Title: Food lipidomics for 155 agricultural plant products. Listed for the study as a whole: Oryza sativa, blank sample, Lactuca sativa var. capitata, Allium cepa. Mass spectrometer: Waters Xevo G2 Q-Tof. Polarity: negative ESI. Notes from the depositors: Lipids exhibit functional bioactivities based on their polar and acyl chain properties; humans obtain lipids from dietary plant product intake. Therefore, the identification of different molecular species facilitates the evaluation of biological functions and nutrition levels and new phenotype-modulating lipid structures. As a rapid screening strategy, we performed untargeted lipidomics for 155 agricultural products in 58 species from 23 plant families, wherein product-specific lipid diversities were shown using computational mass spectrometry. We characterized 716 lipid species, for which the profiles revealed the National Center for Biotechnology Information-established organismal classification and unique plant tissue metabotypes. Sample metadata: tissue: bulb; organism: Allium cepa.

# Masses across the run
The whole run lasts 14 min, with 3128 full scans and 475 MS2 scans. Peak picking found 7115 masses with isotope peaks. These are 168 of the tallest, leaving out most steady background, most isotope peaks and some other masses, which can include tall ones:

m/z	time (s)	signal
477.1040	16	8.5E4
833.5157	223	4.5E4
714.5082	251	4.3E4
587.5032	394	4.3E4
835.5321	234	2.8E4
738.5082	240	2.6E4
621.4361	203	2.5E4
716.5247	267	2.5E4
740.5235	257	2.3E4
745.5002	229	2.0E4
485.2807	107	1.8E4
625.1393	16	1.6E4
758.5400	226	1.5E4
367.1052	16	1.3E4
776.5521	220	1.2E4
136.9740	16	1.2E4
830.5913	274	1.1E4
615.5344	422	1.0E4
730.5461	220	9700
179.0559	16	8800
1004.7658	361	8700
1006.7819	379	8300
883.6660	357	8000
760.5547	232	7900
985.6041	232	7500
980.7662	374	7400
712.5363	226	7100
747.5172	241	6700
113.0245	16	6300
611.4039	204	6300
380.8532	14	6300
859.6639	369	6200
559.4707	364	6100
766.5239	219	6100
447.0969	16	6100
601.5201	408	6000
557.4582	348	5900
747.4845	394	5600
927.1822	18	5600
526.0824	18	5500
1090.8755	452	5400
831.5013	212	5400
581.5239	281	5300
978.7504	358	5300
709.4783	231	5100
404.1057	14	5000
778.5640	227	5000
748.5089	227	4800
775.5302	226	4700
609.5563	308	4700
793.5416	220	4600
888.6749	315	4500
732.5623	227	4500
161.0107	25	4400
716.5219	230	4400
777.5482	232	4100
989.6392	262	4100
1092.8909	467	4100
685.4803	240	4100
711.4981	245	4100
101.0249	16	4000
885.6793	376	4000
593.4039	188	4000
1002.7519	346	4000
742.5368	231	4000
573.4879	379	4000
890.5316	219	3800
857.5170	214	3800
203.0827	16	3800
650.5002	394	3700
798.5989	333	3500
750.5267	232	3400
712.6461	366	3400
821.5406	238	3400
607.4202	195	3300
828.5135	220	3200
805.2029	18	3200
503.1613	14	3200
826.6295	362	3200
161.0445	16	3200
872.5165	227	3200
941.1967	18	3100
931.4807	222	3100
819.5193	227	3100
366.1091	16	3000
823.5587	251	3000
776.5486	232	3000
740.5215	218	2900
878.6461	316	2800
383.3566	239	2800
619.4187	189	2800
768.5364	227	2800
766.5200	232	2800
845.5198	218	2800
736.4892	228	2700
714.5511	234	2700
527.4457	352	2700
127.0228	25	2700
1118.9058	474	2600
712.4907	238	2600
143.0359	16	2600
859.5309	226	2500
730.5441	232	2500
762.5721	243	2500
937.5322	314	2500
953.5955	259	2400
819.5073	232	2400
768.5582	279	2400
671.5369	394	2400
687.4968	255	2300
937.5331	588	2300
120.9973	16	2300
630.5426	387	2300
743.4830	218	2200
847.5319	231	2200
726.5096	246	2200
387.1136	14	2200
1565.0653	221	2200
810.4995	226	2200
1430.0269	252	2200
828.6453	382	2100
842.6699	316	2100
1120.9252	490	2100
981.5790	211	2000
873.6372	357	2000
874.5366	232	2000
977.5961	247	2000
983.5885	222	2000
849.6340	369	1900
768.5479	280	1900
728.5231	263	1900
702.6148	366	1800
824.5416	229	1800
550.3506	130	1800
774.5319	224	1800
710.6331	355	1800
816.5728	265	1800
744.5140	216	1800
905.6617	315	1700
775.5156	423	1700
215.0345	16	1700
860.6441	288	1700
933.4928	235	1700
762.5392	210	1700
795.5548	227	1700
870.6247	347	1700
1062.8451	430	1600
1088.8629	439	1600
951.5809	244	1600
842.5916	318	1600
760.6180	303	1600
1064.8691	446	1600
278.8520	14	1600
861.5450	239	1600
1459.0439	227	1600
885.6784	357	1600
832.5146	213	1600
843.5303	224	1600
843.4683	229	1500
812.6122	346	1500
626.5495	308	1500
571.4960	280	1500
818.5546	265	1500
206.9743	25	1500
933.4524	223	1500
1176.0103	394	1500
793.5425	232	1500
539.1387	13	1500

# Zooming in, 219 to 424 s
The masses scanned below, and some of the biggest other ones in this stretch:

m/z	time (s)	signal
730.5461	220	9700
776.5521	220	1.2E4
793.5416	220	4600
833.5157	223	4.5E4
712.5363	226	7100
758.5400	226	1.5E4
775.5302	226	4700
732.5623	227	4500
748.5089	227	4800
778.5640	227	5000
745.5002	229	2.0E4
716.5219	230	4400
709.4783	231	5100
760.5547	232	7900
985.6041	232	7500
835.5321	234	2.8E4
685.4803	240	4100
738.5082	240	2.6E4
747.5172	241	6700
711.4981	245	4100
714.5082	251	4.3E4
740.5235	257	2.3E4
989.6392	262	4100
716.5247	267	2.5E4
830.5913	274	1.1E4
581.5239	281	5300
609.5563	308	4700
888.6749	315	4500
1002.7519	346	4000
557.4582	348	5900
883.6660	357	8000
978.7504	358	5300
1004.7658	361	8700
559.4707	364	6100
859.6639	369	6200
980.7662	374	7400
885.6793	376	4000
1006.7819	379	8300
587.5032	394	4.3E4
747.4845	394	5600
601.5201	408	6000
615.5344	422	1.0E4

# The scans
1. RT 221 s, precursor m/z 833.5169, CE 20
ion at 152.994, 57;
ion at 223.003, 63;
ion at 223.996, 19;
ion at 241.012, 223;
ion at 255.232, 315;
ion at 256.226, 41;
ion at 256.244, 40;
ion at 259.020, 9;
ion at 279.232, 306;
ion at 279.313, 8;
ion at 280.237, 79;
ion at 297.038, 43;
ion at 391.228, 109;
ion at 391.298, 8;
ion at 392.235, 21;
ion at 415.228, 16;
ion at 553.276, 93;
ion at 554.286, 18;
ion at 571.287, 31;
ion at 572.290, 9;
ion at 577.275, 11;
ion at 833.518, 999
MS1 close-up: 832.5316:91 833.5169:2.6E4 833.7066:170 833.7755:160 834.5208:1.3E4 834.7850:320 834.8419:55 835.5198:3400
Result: Fragments are those of a phosphatidylinositol. Mass fits PI 16:0_18:2, C43H79O13P, as [M-H]-.
Peaks: m/z 241.012 C6H10O8P-; m/z 255.232 C16H31O2-; m/z 279.232 C18H31O2-; m/z 297.038 C9H14O9P-; m/z 391.228 C26H31O3-; m/z 415.228 C28H31O3-; m/z 553.276 C25H46O11P-; m/z 571.287 C25H48O12P-; m/z 833.518 precursor

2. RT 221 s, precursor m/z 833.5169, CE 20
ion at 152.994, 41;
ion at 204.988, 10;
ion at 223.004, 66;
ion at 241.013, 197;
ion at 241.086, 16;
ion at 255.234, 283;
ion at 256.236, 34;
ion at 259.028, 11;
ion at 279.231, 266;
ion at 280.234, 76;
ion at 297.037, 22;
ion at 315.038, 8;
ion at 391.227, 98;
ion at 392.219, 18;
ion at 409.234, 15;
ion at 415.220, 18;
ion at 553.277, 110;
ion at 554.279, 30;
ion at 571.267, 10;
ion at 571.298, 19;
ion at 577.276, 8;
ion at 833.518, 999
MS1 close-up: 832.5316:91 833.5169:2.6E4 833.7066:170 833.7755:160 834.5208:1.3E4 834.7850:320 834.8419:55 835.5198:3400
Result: Fragments are those of a phosphatidylinositol. Mass fits PI 16:0_18:2, C43H79O13P, as [M-H]-.
Peaks: m/z 255.234 C16H31O2-; m/z 279.231 C18H31O2-; m/z 297.037 C9H14O9P-; m/z 409.234 C19H38O7P-; m/z 553.277 C25H46O11P-; m/z 833.518 precursor

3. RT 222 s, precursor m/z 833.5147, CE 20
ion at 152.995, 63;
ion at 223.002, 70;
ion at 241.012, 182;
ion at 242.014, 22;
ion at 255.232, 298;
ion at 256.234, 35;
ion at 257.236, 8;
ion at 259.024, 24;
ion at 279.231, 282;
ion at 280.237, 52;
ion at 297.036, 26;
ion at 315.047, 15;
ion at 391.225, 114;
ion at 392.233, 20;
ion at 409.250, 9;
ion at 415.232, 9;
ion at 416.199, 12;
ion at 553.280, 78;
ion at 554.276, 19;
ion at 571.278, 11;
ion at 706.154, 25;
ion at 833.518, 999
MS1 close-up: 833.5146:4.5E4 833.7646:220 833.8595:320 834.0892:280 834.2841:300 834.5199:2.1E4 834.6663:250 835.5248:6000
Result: PI 16:0_18:2, C43H79O13P, [M-H]-; phosphatidylinositol by its class-specific fragments.
Peaks: m/z 152.995 C3H6O5P-; m/z 241.012 C6H10O8P-; m/z 255.232 C16H31O2-; m/z 315.047 C9H16O10P-; m/z 391.225 C19H36O6P-; m/z 553.280 C25H46O11P-; m/z 833.518 precursor

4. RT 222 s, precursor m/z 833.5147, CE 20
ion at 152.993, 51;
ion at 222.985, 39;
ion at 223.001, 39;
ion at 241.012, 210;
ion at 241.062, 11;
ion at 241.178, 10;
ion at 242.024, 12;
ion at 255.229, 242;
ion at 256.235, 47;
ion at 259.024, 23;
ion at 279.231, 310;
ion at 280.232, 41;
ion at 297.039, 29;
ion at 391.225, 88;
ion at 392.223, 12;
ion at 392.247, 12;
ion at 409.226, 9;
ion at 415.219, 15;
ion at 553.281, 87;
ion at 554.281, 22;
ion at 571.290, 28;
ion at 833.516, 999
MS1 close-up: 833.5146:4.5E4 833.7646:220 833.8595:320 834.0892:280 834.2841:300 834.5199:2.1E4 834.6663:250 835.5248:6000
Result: Composition C43H78O13P-; not identified further. A better scan would help confirm this.

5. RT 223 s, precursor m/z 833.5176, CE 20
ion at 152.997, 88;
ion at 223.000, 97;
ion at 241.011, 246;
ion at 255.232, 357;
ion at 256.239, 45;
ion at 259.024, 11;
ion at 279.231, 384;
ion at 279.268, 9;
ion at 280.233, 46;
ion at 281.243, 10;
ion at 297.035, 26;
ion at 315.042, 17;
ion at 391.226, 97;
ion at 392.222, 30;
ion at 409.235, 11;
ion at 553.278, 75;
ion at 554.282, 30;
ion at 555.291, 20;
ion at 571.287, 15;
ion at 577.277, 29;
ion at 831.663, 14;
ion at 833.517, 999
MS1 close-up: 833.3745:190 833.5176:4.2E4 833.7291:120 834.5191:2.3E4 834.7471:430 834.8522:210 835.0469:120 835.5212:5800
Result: PI 16:0_18:2, C43H79O13P, [M-H]-; phosphatidylinositol by its class-specific fragments. Double-bond positions are not determined.
Peaks: m/z 223.000 C6H8O7P-; m/z 241.011 C6H10O8P-; m/z 255.232 C16H31O2-; m/z 315.042 C16H12O5P-; m/z 553.278 C25H46O11P-; m/z 555.291 C25H48O11P-; m/z 577.277 C27H46O11P-; m/z 833.517 precursor

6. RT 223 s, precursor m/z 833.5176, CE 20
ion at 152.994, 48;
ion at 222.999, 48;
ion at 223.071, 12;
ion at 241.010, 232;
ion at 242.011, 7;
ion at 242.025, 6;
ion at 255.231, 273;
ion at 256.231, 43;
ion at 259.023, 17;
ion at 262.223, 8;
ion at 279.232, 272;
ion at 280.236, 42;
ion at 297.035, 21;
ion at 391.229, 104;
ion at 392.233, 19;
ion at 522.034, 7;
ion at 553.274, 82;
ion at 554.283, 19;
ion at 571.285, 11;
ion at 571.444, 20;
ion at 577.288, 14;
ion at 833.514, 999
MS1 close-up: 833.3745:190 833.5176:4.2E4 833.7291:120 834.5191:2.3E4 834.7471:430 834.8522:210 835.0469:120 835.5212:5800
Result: Fragments are those of a phosphatidylinositol. Mass fits PI 16:0_18:2, C43H79O13P, as [M-H]-.
Peaks: m/z 259.023 C6H12O9P-; m/z 279.232 C18H31O2-; m/z 391.229 C26H31O3-; m/z 833.514 precursor

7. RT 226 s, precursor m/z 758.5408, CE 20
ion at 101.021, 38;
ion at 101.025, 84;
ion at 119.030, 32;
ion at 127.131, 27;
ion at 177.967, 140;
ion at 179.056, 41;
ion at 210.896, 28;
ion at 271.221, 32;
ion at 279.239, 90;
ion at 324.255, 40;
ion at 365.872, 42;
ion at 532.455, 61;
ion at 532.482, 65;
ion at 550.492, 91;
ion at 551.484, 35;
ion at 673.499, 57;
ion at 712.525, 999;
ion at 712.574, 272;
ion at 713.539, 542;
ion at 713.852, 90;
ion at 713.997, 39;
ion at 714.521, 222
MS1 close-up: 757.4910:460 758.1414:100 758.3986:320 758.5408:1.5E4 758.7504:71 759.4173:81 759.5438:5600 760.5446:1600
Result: Composition C41H76NO11-; not identified further. A better scan would help confirm this.

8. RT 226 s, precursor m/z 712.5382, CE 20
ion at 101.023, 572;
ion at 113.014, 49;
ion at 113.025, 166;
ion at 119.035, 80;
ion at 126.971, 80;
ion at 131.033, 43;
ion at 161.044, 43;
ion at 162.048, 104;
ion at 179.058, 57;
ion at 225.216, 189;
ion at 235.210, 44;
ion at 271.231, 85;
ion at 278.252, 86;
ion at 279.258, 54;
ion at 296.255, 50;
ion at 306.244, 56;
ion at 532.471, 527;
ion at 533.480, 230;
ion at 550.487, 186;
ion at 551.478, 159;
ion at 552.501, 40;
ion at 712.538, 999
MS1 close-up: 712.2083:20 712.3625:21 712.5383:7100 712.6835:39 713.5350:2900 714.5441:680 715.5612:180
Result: Appears at about the same time as scan 7, and the two masses fit one molecule, C40H75NO9, as [M+HCOO]- there and [M-H]- here. The ion is then C40H74NO9-.

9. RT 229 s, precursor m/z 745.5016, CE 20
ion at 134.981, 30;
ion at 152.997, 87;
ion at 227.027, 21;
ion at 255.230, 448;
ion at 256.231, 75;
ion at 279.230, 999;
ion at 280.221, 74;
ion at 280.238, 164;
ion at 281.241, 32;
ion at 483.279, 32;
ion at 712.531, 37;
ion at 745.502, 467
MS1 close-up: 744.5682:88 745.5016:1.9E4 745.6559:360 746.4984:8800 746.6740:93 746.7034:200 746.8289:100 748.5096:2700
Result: Composition C40H74O10P-; not identified further. A better scan would help confirm this.

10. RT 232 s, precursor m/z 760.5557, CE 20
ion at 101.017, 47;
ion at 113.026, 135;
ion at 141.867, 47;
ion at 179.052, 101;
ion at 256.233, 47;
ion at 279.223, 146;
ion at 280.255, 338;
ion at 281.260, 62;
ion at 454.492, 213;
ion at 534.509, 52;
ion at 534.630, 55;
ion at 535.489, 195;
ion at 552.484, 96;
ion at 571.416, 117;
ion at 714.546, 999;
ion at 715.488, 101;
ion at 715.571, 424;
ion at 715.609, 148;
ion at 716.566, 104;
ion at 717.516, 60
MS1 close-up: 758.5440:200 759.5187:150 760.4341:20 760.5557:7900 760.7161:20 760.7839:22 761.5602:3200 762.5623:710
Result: Composition C41H78NO11-; not identified further. A better scan would help confirm this.

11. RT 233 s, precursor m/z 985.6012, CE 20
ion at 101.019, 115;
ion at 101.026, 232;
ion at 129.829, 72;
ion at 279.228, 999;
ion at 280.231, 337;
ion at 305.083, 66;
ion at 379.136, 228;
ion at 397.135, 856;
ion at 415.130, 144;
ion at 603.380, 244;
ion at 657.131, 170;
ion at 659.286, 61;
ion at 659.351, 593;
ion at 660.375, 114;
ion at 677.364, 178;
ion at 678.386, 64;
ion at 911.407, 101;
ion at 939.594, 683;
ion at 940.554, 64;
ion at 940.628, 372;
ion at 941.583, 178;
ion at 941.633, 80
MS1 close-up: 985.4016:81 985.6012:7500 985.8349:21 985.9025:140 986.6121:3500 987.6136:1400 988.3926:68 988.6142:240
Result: Tentative composition C52H90O15P-.

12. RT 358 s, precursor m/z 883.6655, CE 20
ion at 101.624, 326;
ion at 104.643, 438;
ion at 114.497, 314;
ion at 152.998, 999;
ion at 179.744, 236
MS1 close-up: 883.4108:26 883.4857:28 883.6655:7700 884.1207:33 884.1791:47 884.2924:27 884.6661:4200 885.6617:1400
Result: Tentative composition C54H91O9-. A better scan would help confirm this. Some main peaks are unassigned, so the spectrum may be mixed.

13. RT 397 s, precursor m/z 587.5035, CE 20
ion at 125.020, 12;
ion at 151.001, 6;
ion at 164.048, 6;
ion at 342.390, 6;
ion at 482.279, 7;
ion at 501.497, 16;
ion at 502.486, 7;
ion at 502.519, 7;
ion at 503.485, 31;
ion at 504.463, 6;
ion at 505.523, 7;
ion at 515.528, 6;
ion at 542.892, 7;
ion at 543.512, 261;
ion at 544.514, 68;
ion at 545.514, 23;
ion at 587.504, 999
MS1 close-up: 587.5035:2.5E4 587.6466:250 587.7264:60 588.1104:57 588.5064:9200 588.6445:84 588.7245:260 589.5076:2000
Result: Likely formula C38H68O4 ([M-H]-, ion C38H67O4-). A better scan would help confirm this. Confidence 0.89.
Peaks: m/z 503.485 C34H63O2-; m/z 543.512 C37H67O2-; m/z 587.504 precursor

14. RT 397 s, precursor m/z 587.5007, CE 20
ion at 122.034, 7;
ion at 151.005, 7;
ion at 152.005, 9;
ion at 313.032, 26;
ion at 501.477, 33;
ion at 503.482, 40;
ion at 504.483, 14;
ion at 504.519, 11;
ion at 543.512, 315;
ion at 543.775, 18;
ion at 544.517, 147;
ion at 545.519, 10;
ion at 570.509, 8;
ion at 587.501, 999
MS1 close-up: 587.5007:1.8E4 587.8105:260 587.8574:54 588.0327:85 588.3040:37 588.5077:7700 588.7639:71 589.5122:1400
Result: Likely formula C38H68O4 ([M-H]-, ion C38H67O4-). A better scan would help confirm this. Confidence 0.89.
Peaks: m/z 503.482 C34H63O2-; m/z 543.512 C37H67O2-; m/z 587.501 precursor

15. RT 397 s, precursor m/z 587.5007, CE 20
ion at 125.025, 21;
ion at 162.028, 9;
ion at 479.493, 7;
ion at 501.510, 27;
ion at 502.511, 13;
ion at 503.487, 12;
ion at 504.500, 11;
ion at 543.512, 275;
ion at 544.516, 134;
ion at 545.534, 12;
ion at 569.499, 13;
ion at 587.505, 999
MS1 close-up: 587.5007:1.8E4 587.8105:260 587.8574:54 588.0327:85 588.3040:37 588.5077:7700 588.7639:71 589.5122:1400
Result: Likely formula C38H68O4 ([M-H]-, ion C38H67O4-). A better scan would help confirm this. Confidence 0.89.
Peaks: m/z 125.025 C6H5O3-; m/z 543.512 C37H67O2-; m/z 587.505 precursor

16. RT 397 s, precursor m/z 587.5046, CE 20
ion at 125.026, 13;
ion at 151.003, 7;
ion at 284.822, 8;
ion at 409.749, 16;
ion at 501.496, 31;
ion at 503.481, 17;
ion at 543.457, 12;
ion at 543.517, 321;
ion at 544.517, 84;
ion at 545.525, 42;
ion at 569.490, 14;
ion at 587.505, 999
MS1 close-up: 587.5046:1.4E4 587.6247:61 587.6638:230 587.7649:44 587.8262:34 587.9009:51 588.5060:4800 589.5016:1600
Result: Likely formula C38H68O4 ([M-H]-, ion C38H67O4-). A better scan would help confirm this. Confidence 0.89.
Peaks: m/z 503.481 C34H63O2-; m/z 543.517 C37H67O2-; m/z 587.505 precursor

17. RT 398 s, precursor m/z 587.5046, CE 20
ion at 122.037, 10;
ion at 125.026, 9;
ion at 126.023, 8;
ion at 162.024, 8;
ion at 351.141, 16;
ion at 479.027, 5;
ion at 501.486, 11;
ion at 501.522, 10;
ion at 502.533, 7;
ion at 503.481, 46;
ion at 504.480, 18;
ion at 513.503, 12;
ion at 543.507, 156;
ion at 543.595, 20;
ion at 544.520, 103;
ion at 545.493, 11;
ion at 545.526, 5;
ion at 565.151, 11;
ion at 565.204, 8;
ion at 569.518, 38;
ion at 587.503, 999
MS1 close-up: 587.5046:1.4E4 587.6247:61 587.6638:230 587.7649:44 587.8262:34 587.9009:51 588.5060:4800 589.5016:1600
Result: Composition C38H67O4-; not identified further. A better scan would help confirm this.

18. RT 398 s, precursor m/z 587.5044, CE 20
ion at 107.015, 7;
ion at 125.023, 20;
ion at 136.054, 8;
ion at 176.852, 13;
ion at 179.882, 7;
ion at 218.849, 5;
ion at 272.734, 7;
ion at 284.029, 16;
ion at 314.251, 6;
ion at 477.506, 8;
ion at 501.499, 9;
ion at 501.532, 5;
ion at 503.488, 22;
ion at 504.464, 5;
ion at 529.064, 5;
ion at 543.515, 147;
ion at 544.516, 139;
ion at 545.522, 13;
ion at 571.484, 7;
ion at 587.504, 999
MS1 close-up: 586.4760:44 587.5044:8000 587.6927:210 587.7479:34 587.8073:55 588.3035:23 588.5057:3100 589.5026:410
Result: Composition C38H67O4-; not identified further. A better scan would help confirm this.

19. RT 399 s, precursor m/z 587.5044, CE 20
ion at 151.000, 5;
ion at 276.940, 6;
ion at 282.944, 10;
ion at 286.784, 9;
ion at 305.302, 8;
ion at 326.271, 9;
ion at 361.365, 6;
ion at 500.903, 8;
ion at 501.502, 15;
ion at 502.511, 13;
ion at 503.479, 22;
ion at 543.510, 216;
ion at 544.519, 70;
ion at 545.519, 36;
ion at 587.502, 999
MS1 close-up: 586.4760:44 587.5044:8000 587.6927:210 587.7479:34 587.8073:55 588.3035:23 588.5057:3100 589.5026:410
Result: Composition C38H67O4-; not identified further. A better scan would help confirm this.

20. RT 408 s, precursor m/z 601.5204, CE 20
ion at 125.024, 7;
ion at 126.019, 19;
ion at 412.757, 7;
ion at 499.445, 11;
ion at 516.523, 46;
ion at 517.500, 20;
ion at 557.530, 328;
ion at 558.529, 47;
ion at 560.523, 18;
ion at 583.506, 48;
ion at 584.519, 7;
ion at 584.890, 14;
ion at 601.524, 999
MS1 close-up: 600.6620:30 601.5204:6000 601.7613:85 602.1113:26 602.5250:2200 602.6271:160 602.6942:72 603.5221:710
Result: Mass differences fit CO2 to 557.530. Formula candidates: C39H69O4- 0.94. The first would be C39H70O4 as [M-H]-. Assuming C39H69O4-: assigned ions: 583.506 C39H67O3-, 557.530 C38H69O2-, 517.500 C35H65O2-.

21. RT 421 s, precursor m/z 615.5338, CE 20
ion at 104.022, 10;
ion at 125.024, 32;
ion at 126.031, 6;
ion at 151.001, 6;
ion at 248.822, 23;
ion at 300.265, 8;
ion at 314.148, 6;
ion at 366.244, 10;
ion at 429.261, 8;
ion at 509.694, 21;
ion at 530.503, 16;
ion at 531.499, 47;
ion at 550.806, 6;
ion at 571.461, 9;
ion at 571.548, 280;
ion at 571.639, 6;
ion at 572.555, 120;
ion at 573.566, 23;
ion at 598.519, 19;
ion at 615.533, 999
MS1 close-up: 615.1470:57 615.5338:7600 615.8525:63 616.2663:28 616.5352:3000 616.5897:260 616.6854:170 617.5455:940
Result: Tentative composition C40H71O4-. A better scan would help confirm this. Confidence 0.74.
Structure candidates for C40H72O4 [M-H]-, most likely first: 18% CC(CCCC(C)C1CCC(CCCC(C)CC(=O)O)C1)CCC(C)CCCC(C)C1CCC(C2CCC(CC(=O)O)C2)C1; 6% 2,3-bis(octadec-1-enyl)but-2-enedioic acid, CCCCCCCCCCCCCCCCC=CC(C(=O)O)=C(C=CCCCCCCCCCCCCCCCC)C(=O)O; 76% none of these
Peaks: m/z 125.024 C6H5O3-; m/z 571.548 C39H71O2-; m/z 615.533 precursor

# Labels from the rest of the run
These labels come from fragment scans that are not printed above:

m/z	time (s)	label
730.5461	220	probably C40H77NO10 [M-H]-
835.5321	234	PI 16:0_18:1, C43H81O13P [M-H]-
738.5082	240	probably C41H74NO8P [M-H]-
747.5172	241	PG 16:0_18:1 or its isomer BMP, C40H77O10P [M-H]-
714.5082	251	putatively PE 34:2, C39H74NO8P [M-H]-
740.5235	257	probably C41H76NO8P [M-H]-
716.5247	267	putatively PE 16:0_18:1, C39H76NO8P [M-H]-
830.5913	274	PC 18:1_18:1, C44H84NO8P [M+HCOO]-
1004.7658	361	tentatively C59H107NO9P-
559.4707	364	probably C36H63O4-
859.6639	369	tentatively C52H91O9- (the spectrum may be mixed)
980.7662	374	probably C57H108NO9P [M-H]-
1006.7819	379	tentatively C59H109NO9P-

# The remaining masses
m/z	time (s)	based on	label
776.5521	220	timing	probably [M+HCOO]- of the molecule that gives 730.5461 (C40H77NO10)
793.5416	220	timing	probably [M+NO3]- of the molecule that gives 730.5461 (C40H77NO10)
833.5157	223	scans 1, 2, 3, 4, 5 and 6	PI 16:0_18:2, C43H79O13P [M-H]-
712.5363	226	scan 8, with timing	probably [M-H]- of the molecule that gives 758.5400 (C40H75NO9)
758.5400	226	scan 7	probably C41H76NO11-, which with 712.5363, 748.5089 and 775.5302 fits [M+HCOO]- of C40H75NO9
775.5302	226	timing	probably [M+NO3]- of the molecule that gives 758.5400 (C40H75NO9)
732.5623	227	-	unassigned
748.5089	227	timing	probably [M+Cl]- of the molecule that gives 758.5400 (C40H75NO9)
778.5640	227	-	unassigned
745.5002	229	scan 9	probably C40H74O10P-
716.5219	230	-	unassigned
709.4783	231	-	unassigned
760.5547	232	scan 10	probably C41H78NO11-
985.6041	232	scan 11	tentatively C52H90O15P-
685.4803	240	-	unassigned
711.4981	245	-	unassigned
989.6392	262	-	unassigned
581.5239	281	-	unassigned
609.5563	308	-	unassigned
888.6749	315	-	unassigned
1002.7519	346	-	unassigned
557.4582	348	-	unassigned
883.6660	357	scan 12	tentatively C54H91O9- (the spectrum may be mixed)
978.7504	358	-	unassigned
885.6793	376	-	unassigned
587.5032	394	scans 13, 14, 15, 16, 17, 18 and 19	probably C38H68O4 [M-H]-
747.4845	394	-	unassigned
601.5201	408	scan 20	unassigned
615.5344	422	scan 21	tentatively C40H71O4-

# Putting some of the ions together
- At 220 s, 3 masses probably come from one molecule, C40H77NO10: 730.5461 [M-H]-, 776.5521 [M+HCOO]- and 793.5416 [M+NO3]-.
- At 226 s, 4 masses probably come from one molecule, C40H75NO9: 758.5400 [M+HCOO]-, 712.5363 [M-H]-, 748.5089 [M+Cl]- and 775.5302 [M+NO3]-.